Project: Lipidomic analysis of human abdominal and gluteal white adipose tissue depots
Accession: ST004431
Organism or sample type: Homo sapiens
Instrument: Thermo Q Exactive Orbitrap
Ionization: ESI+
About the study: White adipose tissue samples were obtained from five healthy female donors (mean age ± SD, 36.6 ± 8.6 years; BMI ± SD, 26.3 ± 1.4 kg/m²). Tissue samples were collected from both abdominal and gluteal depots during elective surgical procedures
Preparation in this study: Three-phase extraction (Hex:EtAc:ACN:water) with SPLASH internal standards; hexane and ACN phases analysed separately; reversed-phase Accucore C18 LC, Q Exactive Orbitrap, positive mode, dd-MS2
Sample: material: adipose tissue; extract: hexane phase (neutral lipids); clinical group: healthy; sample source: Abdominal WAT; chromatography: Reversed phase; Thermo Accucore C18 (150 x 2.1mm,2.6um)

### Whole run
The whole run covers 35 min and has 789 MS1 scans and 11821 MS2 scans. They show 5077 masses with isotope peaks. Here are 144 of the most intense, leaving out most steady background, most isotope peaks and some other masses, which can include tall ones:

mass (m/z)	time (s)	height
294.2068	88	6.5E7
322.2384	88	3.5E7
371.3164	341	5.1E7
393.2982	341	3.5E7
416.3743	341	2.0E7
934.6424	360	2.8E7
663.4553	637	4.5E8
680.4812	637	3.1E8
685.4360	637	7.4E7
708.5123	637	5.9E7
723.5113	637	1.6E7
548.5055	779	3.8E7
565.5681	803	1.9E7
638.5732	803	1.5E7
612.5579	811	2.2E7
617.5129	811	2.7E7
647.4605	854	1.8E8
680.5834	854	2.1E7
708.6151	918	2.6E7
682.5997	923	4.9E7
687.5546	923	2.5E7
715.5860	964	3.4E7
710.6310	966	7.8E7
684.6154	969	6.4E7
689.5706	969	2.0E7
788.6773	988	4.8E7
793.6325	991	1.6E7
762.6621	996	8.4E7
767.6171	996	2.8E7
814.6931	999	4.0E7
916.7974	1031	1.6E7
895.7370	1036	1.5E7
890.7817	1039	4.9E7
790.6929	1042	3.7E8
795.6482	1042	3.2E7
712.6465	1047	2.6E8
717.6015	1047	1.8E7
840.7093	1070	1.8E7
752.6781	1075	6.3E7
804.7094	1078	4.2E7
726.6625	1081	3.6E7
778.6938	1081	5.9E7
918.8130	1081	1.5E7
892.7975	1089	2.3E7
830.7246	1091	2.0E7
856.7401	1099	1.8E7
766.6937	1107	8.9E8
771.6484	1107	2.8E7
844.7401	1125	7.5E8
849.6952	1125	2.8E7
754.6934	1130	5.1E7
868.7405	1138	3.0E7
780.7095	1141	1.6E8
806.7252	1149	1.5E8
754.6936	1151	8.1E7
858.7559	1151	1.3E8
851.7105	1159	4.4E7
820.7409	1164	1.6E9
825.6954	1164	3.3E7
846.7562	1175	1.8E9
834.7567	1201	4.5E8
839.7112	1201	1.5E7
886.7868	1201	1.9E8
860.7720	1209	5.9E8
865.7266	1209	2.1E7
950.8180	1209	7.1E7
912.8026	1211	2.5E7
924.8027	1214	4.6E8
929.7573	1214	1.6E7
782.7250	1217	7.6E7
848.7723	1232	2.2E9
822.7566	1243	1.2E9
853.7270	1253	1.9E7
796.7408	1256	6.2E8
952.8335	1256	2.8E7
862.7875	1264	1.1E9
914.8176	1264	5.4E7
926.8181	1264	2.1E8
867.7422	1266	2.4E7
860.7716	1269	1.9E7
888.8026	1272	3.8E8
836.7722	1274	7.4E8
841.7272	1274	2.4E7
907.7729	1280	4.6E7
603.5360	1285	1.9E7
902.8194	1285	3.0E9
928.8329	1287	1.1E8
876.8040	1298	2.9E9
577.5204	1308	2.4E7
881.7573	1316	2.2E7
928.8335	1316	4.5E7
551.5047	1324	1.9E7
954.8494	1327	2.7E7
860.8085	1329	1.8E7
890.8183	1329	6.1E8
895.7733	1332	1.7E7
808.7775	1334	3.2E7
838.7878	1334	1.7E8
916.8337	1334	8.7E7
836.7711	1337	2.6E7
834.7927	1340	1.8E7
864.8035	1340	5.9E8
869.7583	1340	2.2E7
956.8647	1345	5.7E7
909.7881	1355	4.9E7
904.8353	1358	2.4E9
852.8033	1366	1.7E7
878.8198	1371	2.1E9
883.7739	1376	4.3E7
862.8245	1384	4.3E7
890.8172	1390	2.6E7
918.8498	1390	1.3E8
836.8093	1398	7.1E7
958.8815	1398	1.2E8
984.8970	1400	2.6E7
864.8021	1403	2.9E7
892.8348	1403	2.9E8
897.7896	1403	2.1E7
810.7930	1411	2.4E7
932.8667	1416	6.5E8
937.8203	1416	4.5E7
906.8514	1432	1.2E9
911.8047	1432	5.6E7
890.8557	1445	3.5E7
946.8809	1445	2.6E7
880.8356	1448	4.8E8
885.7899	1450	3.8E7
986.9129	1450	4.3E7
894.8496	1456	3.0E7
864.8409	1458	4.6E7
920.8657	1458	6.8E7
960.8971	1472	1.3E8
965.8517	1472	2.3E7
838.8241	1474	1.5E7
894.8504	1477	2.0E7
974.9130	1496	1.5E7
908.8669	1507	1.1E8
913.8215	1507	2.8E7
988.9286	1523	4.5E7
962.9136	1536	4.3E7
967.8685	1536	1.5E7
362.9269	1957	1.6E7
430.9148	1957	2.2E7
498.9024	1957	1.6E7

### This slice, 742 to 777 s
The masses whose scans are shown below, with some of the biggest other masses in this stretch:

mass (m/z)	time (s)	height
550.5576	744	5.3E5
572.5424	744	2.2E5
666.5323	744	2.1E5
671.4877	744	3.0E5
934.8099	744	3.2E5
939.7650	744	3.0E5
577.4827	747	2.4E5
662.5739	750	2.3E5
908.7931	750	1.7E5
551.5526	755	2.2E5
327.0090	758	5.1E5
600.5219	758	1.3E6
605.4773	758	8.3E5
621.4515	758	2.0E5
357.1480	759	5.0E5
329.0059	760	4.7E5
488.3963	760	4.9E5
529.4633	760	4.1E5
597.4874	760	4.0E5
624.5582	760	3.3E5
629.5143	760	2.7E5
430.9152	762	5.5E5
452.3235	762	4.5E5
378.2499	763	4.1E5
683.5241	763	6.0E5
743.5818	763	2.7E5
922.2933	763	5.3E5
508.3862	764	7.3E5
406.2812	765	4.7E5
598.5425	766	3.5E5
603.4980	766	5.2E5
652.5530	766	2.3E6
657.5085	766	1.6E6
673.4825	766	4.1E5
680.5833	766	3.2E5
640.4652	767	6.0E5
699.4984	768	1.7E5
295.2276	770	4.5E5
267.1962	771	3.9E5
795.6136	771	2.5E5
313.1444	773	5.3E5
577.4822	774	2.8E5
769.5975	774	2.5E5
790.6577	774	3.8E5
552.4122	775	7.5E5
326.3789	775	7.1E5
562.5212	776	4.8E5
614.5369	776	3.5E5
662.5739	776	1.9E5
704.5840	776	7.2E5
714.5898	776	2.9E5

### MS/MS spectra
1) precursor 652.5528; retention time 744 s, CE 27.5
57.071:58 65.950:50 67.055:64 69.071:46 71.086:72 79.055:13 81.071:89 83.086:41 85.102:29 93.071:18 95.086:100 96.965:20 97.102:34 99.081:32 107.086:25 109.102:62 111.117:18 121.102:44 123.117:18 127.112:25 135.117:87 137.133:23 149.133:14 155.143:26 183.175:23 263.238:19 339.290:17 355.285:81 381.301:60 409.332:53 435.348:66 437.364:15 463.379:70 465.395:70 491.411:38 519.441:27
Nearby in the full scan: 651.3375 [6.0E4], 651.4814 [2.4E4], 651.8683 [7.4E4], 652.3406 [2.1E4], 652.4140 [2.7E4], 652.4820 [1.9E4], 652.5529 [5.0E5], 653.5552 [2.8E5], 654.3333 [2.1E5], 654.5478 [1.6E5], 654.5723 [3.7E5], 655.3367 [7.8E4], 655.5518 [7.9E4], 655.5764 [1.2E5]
Level 3: TG 36:2 | C39H70O6 | [M+NH4]+.
Peaks:
- m/z 57.071 C4H9+
- m/z 67.055 C5H7+
- m/z 69.071 C5H9+
- m/z 71.086 C5H11+
- m/z 79.055 C6H7+
- m/z 81.071 C6H9+
- m/z 83.086 C6H11+
- m/z 85.102 C6H13+
- m/z 93.071 C7H9+
- m/z 95.086 C7H11+
- m/z 97.102 C7H13+
- m/z 99.081 C6H11O+
- m/z 107.086 C8H11+
- m/z 109.102 C8H13+
- m/z 111.117 C8H15+
- m/z 127.112 C8H15O+
- m/z 155.143 C10H19O+
- m/z 183.175 C12H23O+
- m/z 263.238 C18H31O+
- m/z 409.332 C25H45O4+
- m/z 435.348 C27H47O4+
- m/z 437.364 C27H49O4+
- m/z 463.379 C29H51O4+
- m/z 465.395 C29H53O4+
- m/z 491.411 C31H55O4+

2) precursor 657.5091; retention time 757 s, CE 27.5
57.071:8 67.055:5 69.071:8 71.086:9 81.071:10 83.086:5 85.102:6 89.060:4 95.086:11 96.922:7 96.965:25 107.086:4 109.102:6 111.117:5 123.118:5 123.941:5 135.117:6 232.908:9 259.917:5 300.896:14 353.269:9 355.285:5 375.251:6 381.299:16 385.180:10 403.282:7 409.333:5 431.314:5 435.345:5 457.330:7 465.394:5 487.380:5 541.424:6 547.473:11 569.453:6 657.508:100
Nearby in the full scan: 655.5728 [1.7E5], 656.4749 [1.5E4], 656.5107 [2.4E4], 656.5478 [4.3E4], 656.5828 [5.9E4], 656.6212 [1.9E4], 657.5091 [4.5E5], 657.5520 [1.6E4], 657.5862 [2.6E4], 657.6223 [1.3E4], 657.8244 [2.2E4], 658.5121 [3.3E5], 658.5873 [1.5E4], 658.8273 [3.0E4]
This mass peaks at the same time as that of scan 1, and together they fit one molecule, C39H70O6, as [M+NH4]+ there and [M+Na]+ here. That would make the ion C39H70NaO6+.
Peaks:
- m/z 57.071 C4H9+
- m/z 67.055 C5H7+
- m/z 69.071 C5H9+
- m/z 71.086 C5H11+
- m/z 81.071 C6H9+
- m/z 83.086 C6H11+
- m/z 85.102 C6H13+
- m/z 95.086 C7H11+
- m/z 107.086 C8H11+
- m/z 109.102 C8H13+
- m/z 111.117 C8H15+
- m/z 353.269 C21H37O4+
- m/z 355.285 C19H40NaO4+
- m/z 381.299 C21H42NaO4+
- m/z 409.333 C25H45O4+
- m/z 431.314 C25H44NaO4+
- m/z 457.330 C27H46NaO4+
- m/z 465.394 C27H54NaO4+
- m/z 541.424 C33H58NaO4+
- m/z 547.473 C33H64NaO4+
- m/z 657.508 C39H70NaO6+ precursor

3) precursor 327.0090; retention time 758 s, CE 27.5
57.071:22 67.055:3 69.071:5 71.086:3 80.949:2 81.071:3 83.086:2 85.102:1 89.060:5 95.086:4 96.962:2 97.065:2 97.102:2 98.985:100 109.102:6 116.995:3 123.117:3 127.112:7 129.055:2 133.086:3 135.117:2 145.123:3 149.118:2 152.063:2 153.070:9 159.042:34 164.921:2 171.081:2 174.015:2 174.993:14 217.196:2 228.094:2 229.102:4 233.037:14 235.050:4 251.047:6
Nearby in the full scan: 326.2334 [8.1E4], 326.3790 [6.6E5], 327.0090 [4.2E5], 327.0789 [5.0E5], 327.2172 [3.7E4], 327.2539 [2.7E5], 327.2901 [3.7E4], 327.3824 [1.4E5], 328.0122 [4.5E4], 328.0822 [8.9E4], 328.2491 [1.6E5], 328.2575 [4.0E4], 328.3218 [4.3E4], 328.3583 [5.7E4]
Best ion formula, uncertain: C9H19Cl3O4P+. The spectrum may be mixed.

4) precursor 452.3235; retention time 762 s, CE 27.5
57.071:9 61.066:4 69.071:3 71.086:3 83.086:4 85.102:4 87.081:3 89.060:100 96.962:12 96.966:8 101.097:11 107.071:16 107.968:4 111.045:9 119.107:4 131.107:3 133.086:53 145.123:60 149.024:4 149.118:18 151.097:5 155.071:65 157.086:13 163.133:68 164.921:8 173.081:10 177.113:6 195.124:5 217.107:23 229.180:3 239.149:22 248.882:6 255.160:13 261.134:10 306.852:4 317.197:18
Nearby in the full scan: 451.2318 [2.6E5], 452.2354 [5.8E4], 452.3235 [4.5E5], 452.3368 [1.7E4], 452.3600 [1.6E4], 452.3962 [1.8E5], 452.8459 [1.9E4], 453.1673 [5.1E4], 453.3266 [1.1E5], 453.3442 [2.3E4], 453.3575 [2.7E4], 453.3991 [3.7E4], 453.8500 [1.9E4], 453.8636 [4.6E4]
[M+NH4]+ of C22H42O8, probably Bis[2-(2-butoxyethoxy)ethyl] hexandioate, CCCCOCCOCCOC(=O)CCCCC(=O)OCCOCCOCCCC. (p = 0.72).
Structure candidates for C22H42O8 [M+NH4]+, most likely first:
- Bis[2-(2-butoxyethoxy)ethyl] hexandioate, CCCCOCCOCCOC(=O)CCCCC(=O)OCCOCCOCCCC, p=0.72
- none of these, p=0.28
Peaks:
- m/z 57.071 C4H9+
- m/z 83.086 C6H11+
- m/z 89.060 C4H9O2+
- m/z 101.097 C6H13O+
- m/z 107.071 C4H11O3+
- m/z 111.045 C6H7O2+
- m/z 133.086 C6H13O3+
- m/z 145.123 C8H17O2+
- m/z 151.097 C6H15O4+
- m/z 155.071 C8H11O3+
- m/z 157.086 C8H13O3+
- m/z 163.133 C8H19O3+
- m/z 173.081 C8H13O4+
- m/z 177.113 C8H17O4+
- m/z 195.124 C8H19O5+
- m/z 217.107 C10H17O5+

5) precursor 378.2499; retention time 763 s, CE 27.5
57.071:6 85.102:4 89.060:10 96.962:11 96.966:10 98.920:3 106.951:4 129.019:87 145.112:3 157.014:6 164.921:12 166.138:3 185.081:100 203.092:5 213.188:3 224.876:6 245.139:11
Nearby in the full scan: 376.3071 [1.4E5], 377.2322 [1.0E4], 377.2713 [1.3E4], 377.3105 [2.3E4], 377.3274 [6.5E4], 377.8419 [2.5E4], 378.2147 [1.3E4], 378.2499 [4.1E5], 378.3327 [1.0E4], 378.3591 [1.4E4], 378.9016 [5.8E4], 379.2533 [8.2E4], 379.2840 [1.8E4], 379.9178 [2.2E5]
[M+NH4]+ of C18H32O7, probably Tributyl citrate, CCCCOC(=O)CC(O)(CC(=O)OCCCC)C(=O)OCCCC. (p = 0.72). Likely class: Carboxylic acids and derivatives.
Structure candidates for C18H32O7 [M+NH4]+, most likely first:
- Tributyl citrate, CCCCOC(=O)CC(O)(CC(=O)OCCCC)C(=O)OCCCC, p=0.72
- tris(2-methylpropyl) 2-hydroxypropane-1,2,3-tricarboxylate, CC(C)COC(=O)CC(O)(CC(=O)OCC(C)C)C(=O)OCC(C)C, p=0.05
- dibutyl 2-(1-butylperoxyethenyl)-2-hydroxybutanedioate, C=C(OOCCCC)C(O)(CC(=O)OCCCC)C(=O)OCCCC, p=0.03
- none of these, p=0.20
Peaks:
- m/z 57.071 C4H9+
- m/z 85.102 C6H13+
- m/z 89.060 C4H9O2+
- m/z 129.019 C5H5O4+
- m/z 157.014 C6H5O5+
- m/z 185.081 C9H13O4+
- m/z 203.092 C9H15O5+
- m/z 245.139 C12H21O5+

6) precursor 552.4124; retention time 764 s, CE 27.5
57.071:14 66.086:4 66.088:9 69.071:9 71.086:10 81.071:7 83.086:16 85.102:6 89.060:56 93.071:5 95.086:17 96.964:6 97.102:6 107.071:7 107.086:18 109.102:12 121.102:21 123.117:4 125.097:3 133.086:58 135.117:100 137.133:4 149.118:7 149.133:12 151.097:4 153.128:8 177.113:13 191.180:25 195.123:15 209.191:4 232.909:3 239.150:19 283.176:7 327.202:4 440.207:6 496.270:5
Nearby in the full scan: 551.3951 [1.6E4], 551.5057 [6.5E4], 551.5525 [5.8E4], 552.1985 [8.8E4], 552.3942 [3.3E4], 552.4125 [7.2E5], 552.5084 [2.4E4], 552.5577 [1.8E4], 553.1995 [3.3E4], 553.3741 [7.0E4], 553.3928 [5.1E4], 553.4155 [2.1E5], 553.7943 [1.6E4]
Best ion formula, uncertain: C28H58NO9+. (p = 0.64).
Peaks:
- m/z 57.071 C4H9+
- m/z 69.071 C5H9+
- m/z 71.086 C5H11+
- m/z 81.071 C6H9+
- m/z 83.086 C6H11+
- m/z 85.102 C6H13+
- m/z 89.060 C4H9O2+
- m/z 93.071 C7H9+
- m/z 95.086 C7H11+
- m/z 97.102 C7H13+
- m/z 107.071 C4H11O3+
- m/z 107.086 C8H11+
- m/z 109.102 C8H13+
- m/z 133.086 C6H13O3+
- m/z 151.097 C6H15O4+
- m/z 153.128 C10H17O+
- m/z 177.113 C8H17O4+
- m/z 191.180 C14H23+
- m/z 195.123 C8H19O5+
- m/z 209.191 C14H25O+
- m/z 239.150 C10H23O6+
- m/z 283.176 C12H27O7+

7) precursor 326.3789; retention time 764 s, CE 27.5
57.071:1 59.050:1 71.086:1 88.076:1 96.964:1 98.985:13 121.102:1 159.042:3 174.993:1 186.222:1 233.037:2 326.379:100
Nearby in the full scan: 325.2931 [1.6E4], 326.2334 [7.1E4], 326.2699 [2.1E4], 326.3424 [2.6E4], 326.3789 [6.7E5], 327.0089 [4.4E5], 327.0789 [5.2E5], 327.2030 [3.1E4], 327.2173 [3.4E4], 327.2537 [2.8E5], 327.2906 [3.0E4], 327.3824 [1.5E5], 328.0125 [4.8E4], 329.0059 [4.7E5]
Best ion formula, uncertain: C22H48N+.

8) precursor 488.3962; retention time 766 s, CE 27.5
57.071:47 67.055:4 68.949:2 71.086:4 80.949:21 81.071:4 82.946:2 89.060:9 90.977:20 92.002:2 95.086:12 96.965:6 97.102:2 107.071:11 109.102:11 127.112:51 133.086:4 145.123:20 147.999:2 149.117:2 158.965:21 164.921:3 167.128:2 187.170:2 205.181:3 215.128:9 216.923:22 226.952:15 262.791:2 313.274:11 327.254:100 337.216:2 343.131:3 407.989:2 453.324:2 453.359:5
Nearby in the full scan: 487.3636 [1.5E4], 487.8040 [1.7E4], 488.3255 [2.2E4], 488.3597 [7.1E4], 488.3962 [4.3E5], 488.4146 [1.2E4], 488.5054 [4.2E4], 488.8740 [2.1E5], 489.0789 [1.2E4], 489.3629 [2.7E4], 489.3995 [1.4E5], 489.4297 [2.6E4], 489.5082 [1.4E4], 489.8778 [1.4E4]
Ion formula C27H54NO6+; adduct and structure open.

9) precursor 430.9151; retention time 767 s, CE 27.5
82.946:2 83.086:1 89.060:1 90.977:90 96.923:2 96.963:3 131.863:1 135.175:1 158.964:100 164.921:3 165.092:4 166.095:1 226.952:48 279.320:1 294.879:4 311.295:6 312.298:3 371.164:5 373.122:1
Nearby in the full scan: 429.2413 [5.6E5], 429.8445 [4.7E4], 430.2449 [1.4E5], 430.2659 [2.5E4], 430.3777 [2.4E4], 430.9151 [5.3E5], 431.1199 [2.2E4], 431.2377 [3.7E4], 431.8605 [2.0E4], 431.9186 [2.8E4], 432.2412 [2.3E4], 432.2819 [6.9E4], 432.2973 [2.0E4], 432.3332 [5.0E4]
Likely salt cluster ion. (p = 0.84)

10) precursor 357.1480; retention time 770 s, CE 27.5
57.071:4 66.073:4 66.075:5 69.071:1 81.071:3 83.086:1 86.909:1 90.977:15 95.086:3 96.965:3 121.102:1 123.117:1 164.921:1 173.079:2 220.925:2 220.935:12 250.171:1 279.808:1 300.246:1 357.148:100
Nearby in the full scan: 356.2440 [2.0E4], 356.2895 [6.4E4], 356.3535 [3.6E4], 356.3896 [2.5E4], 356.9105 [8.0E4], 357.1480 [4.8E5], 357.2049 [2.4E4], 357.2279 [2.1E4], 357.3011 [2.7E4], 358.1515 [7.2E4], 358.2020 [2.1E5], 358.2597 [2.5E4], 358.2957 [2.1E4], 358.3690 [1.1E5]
Small ions: 95.086 C7H11+, 83.086 C6H11+, 81.071 C6H9+, 69.071 C5H9+, 57.071 C4H9+. Formula: undetermined. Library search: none.

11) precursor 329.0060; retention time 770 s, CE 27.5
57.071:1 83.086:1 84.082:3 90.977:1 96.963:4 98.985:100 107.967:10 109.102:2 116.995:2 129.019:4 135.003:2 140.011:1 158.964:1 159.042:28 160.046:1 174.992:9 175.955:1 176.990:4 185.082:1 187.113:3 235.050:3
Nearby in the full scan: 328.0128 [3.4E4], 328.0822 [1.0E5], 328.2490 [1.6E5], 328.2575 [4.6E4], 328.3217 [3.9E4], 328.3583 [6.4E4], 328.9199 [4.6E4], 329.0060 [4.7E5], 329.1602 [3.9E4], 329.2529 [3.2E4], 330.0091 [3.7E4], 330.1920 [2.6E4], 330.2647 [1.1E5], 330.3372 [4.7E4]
Best ion formula, uncertain: C9H19Cl3O4P+. The selected precursor is its M+2 isotope peak.

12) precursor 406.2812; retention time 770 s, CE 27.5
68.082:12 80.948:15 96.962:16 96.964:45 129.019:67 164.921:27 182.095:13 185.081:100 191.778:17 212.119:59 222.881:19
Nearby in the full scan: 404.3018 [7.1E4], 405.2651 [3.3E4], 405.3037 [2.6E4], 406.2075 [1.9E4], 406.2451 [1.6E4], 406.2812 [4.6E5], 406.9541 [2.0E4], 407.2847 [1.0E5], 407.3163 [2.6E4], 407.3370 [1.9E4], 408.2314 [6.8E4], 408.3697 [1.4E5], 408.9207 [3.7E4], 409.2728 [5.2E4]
Likely formula C20H36O7 ([M+NH4]+, ion C20H40NO7+).

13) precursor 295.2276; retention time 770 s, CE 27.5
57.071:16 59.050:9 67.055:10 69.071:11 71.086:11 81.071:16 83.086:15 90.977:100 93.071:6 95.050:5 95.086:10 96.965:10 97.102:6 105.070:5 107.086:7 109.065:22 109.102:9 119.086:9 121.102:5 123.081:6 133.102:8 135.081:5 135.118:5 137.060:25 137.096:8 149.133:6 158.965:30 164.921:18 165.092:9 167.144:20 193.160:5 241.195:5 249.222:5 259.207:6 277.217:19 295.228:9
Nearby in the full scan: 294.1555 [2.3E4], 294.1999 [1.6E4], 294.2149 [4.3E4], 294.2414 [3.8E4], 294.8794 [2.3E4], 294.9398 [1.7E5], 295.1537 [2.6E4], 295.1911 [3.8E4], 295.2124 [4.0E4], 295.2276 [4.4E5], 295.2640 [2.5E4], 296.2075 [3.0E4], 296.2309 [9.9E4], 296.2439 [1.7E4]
Likely formula C18H30O3 ([M+H]+, ion C18H31O3+). Much of the strong signal is not assigned to this ion.

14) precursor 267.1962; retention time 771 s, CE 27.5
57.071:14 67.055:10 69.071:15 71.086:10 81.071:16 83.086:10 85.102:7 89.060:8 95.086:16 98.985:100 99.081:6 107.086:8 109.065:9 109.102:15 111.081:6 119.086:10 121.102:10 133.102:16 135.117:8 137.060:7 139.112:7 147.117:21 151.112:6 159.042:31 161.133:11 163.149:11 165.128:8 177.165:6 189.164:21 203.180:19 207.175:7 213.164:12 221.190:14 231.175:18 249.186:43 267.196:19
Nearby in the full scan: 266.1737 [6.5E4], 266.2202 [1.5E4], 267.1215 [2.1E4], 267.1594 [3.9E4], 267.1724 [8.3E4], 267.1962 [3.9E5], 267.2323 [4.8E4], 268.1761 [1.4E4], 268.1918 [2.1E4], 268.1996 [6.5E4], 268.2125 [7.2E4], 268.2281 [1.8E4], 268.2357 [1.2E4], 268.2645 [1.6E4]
Ion formula C16H27O3+; adduct and structure open. (p = 0.96).
Peaks:
- m/z 57.071 C4H9+
- m/z 67.055 C5H7+
- m/z 69.071 C5H9+
- m/z 71.086 C5H11+
- m/z 81.071 C6H9+
- m/z 83.086 C6H11+
- m/z 85.102 C6H13+
- m/z 95.086 C7H11+
- m/z 99.081 C6H11O+
- m/z 107.086 C8H11+
- m/z 109.065 C7H9O+
- m/z 109.102 C8H13+
- m/z 111.081 C7H11O+
- m/z 119.086 C9H11+
- m/z 133.102 C10H13+
- m/z 137.060 C8H9O2+
- m/z 139.112 C9H15O+
- m/z 147.117 C11H15+
- m/z 151.112 C10H15O+
- m/z 161.133 C12H17+
- m/z 163.149 C12H19+
- m/z 165.128 C11H17O+
- m/z 177.165 C13H21+ loss of C3H6O3
- m/z 189.164 C14H21+ loss of C2H6O3
- m/z 203.180 C15H23+ loss of CH2O2 + H2O
- m/z 207.175 C14H23O+ loss of C2H4O2
- m/z 213.164 C16H21+ loss of 3 H2O
- m/z 221.190 C15H25O+ loss of CH2O2
- m/z 231.175 C16H23O+ loss of 2 H2O
- m/z 249.186 C16H25O2+ loss of H2O
- m/z 267.196 C16H27O3+ precursor

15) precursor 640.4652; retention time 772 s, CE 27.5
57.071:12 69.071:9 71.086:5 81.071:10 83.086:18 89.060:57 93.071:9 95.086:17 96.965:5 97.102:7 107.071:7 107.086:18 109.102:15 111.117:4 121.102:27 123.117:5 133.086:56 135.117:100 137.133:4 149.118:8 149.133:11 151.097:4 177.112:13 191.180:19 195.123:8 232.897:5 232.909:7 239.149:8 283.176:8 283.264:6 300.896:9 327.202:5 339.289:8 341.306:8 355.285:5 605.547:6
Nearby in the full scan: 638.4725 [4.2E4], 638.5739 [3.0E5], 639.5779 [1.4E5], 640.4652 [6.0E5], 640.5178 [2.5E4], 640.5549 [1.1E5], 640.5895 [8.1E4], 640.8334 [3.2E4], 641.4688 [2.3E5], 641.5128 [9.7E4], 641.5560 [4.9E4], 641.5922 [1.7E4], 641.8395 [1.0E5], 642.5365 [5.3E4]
Best ion formula, uncertain: C32H66NO11+. The call may need more than this one scan. (p = 0.79).
Peaks:
- m/z 57.071 C4H9+
- m/z 69.071 C5H9+
- m/z 71.086 C5H11+
- m/z 81.071 C6H9+
- m/z 83.086 C6H11+
- m/z 89.060 C4H9O2+
- m/z 93.071 C7H9+
- m/z 95.086 C7H11+
- m/z 97.102 C7H13+
- m/z 107.071 C4H11O3+
- m/z 107.086 C8H11+
- m/z 109.102 C8H13+
- m/z 133.086 C6H13O3+
- m/z 151.097 C6H15O4+
- m/z 177.112 C8H17O4+
- m/z 191.180 C14H23+
- m/z 195.123 C8H19O5+
- m/z 239.149 C10H23O6+
- m/z 283.176 C12H27O7+
- m/z 283.264 C18H35O2+

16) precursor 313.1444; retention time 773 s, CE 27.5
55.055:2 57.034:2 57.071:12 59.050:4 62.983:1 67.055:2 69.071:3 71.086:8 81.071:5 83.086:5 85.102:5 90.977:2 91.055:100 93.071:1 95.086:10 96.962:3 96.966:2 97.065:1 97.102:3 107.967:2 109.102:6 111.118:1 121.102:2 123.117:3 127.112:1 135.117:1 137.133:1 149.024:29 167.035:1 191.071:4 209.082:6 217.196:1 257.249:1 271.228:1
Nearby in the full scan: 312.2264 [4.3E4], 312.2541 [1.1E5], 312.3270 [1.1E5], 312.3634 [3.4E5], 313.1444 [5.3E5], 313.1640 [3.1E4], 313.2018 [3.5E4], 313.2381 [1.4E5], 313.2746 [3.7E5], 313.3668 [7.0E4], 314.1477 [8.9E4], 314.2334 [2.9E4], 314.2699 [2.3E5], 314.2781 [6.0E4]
[M+H]+ of C19H20O4; probably Benzyl butyl phthalate, CCCCOC(=O)c1ccccc1C(=O)OCc1ccccc1 or a near isomer. (p = 0.89) Likely class: Benzene and substituted derivatives. The spectrum may be mixed.
Peaks:
- m/z 57.071 C4H9+
- m/z 59.050 C3H7O+
- m/z 71.086 C5H11+
- m/z 81.071 C6H9+
- m/z 83.086 C6H11+
- m/z 85.102 C6H13+
- m/z 91.055 C7H7+
- m/z 95.086 C7H11+
- m/z 109.102 C8H13+
- m/z 149.024 C8H5O3+
- m/z 209.082 C11H13O4+

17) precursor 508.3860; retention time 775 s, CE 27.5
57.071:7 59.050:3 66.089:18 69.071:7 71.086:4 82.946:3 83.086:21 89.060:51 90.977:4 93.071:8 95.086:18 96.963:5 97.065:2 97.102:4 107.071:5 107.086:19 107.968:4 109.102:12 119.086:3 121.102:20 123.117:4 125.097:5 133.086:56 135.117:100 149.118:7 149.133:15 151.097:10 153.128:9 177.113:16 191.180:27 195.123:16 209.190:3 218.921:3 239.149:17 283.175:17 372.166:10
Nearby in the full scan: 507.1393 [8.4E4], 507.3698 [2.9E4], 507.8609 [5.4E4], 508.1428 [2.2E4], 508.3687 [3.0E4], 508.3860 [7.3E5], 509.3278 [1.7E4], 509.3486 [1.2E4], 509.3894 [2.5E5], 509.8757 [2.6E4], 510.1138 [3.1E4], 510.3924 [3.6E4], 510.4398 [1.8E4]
Likely formula C26H50O8 ([M+NH4]+, ion C26H54NO8+). (p = 0.77).
Peaks:
- m/z 57.071 C4H9+
- m/z 69.071 C5H9+
- m/z 83.086 C6H11+
- m/z 89.060 C4H9O2+
- m/z 93.071 C7H9+
- m/z 95.086 C7H11+
- m/z 97.102 C7H13+
- m/z 107.071 C4H11O3+
- m/z 107.086 C8H11+
- m/z 109.102 C8H13+
- m/z 125.097 C8H13O+
- m/z 133.086 C6H13O3+
- m/z 151.097 C6H15O4+
- m/z 153.128 C10H17O+
- m/z 177.113 C8H17O4+
- m/z 191.180 C14H23+
- m/z 195.123 C8H19O5+
- m/z 239.149 C10H23O6+

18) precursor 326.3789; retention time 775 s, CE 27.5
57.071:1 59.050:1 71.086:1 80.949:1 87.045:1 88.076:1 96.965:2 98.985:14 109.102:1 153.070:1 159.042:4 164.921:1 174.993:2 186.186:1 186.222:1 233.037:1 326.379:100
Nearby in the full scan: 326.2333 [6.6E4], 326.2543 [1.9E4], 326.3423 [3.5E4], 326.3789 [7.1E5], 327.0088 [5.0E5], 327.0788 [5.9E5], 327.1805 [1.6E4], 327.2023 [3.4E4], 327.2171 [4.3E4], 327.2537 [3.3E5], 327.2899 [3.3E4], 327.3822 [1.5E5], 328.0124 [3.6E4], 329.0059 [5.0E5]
Best ion formula, uncertain: C22H48N+.

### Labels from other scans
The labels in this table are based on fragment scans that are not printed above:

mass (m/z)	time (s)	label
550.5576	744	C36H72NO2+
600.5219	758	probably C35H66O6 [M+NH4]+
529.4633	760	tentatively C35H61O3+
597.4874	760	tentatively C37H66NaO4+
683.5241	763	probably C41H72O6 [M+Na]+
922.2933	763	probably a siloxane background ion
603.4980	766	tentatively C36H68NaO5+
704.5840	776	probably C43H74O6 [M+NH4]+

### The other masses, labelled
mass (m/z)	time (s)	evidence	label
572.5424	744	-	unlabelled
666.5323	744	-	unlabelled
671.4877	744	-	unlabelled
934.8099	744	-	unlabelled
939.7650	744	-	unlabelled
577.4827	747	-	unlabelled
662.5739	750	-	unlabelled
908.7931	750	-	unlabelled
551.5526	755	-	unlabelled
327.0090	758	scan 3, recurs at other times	tentatively C9H19Cl3O4P+ (the spectrum may be mixed) (perhaps background, or a peak's tail)
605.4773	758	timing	probably [M+Na]+ of the molecule that gives 600.5219 (C35H66O6)
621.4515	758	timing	probably [M+K]+ of the molecule that gives 600.5219 (C35H66O6)
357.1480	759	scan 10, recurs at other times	unlabelled (perhaps background, or a peak's tail)
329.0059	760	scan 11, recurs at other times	perhaps an isotope peak of C9H19Cl3O4P+ (perhaps background, or a peak's tail)
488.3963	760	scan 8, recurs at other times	probably C27H54NO6+ (perhaps background, or a peak's tail)
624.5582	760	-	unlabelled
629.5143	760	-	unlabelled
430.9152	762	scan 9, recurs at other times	probably a salt cluster ion (perhaps background, or a peak's tail)
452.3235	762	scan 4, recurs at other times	likely Bis[2-(2-butoxyethoxy)ethyl] hexandioate, C22H42O8 [M+NH4]+, usually a lab contaminant (perhaps background, or a peak's tail)
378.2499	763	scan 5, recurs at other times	likely Tributyl citrate, C18H32O7 [M+NH4]+, usually a lab contaminant (perhaps background, or a peak's tail)
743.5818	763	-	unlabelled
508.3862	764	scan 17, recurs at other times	probably C26H50O8 [M+NH4]+ (perhaps background, or a peak's tail)
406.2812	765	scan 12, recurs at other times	probably C20H36O7 [M+NH4]+ (perhaps background, or a peak's tail)
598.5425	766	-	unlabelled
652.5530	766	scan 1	TG 36:2, C39H70O6 [M+NH4]+
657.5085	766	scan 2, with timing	probably [M+Na]+ of the molecule that gives 652.5530 (TG 36:2)
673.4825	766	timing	probably [M+K]+ of the molecule that gives 652.5530 (TG 36:2)
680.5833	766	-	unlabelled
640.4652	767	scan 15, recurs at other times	tentatively C32H66NO11+ (perhaps background, or a peak's tail)
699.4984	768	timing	probably [M+K]+ of the molecule that gives 683.5241 (C41H72O6)
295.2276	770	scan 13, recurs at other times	probably C18H30O3 [M+H]+ (the spectrum may be mixed) (perhaps background, or a peak's tail)
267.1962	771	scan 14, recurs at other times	C16H27O3+ (perhaps background, or a peak's tail)
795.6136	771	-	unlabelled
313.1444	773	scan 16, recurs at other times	likely Benzyl butyl phthalate or an isomer, C19H20O4 [M+H]+ (the spectrum may be mixed), usually a lab contaminant (perhaps background, or a peak's tail)
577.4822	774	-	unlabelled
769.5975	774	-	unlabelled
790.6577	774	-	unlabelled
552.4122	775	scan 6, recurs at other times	tentatively C28H58NO9+ (perhaps background, or a peak's tail)
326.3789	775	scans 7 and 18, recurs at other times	tentatively C22H48N+ (perhaps background, or a peak's tail)
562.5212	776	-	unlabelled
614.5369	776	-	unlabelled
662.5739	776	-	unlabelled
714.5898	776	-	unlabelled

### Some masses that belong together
- At 758 s, 3 masses probably come from one molecule, C35H66O6: 600.5219 [M+NH4]+, 605.4773 [M+Na]+ and 621.4515 [M+K]+.
- At 763 s, 2 masses probably come from one molecule, C41H72O6: 683.5241 [M+Na]+ and 699.4984 [M+K]+.
- At 766 s, 3 masses probably come from one molecule, TG 36:2 (C39H70O6): 652.5530 [M+NH4]+, 657.5085 [M+Na]+ and 673.4825 [M+K]+.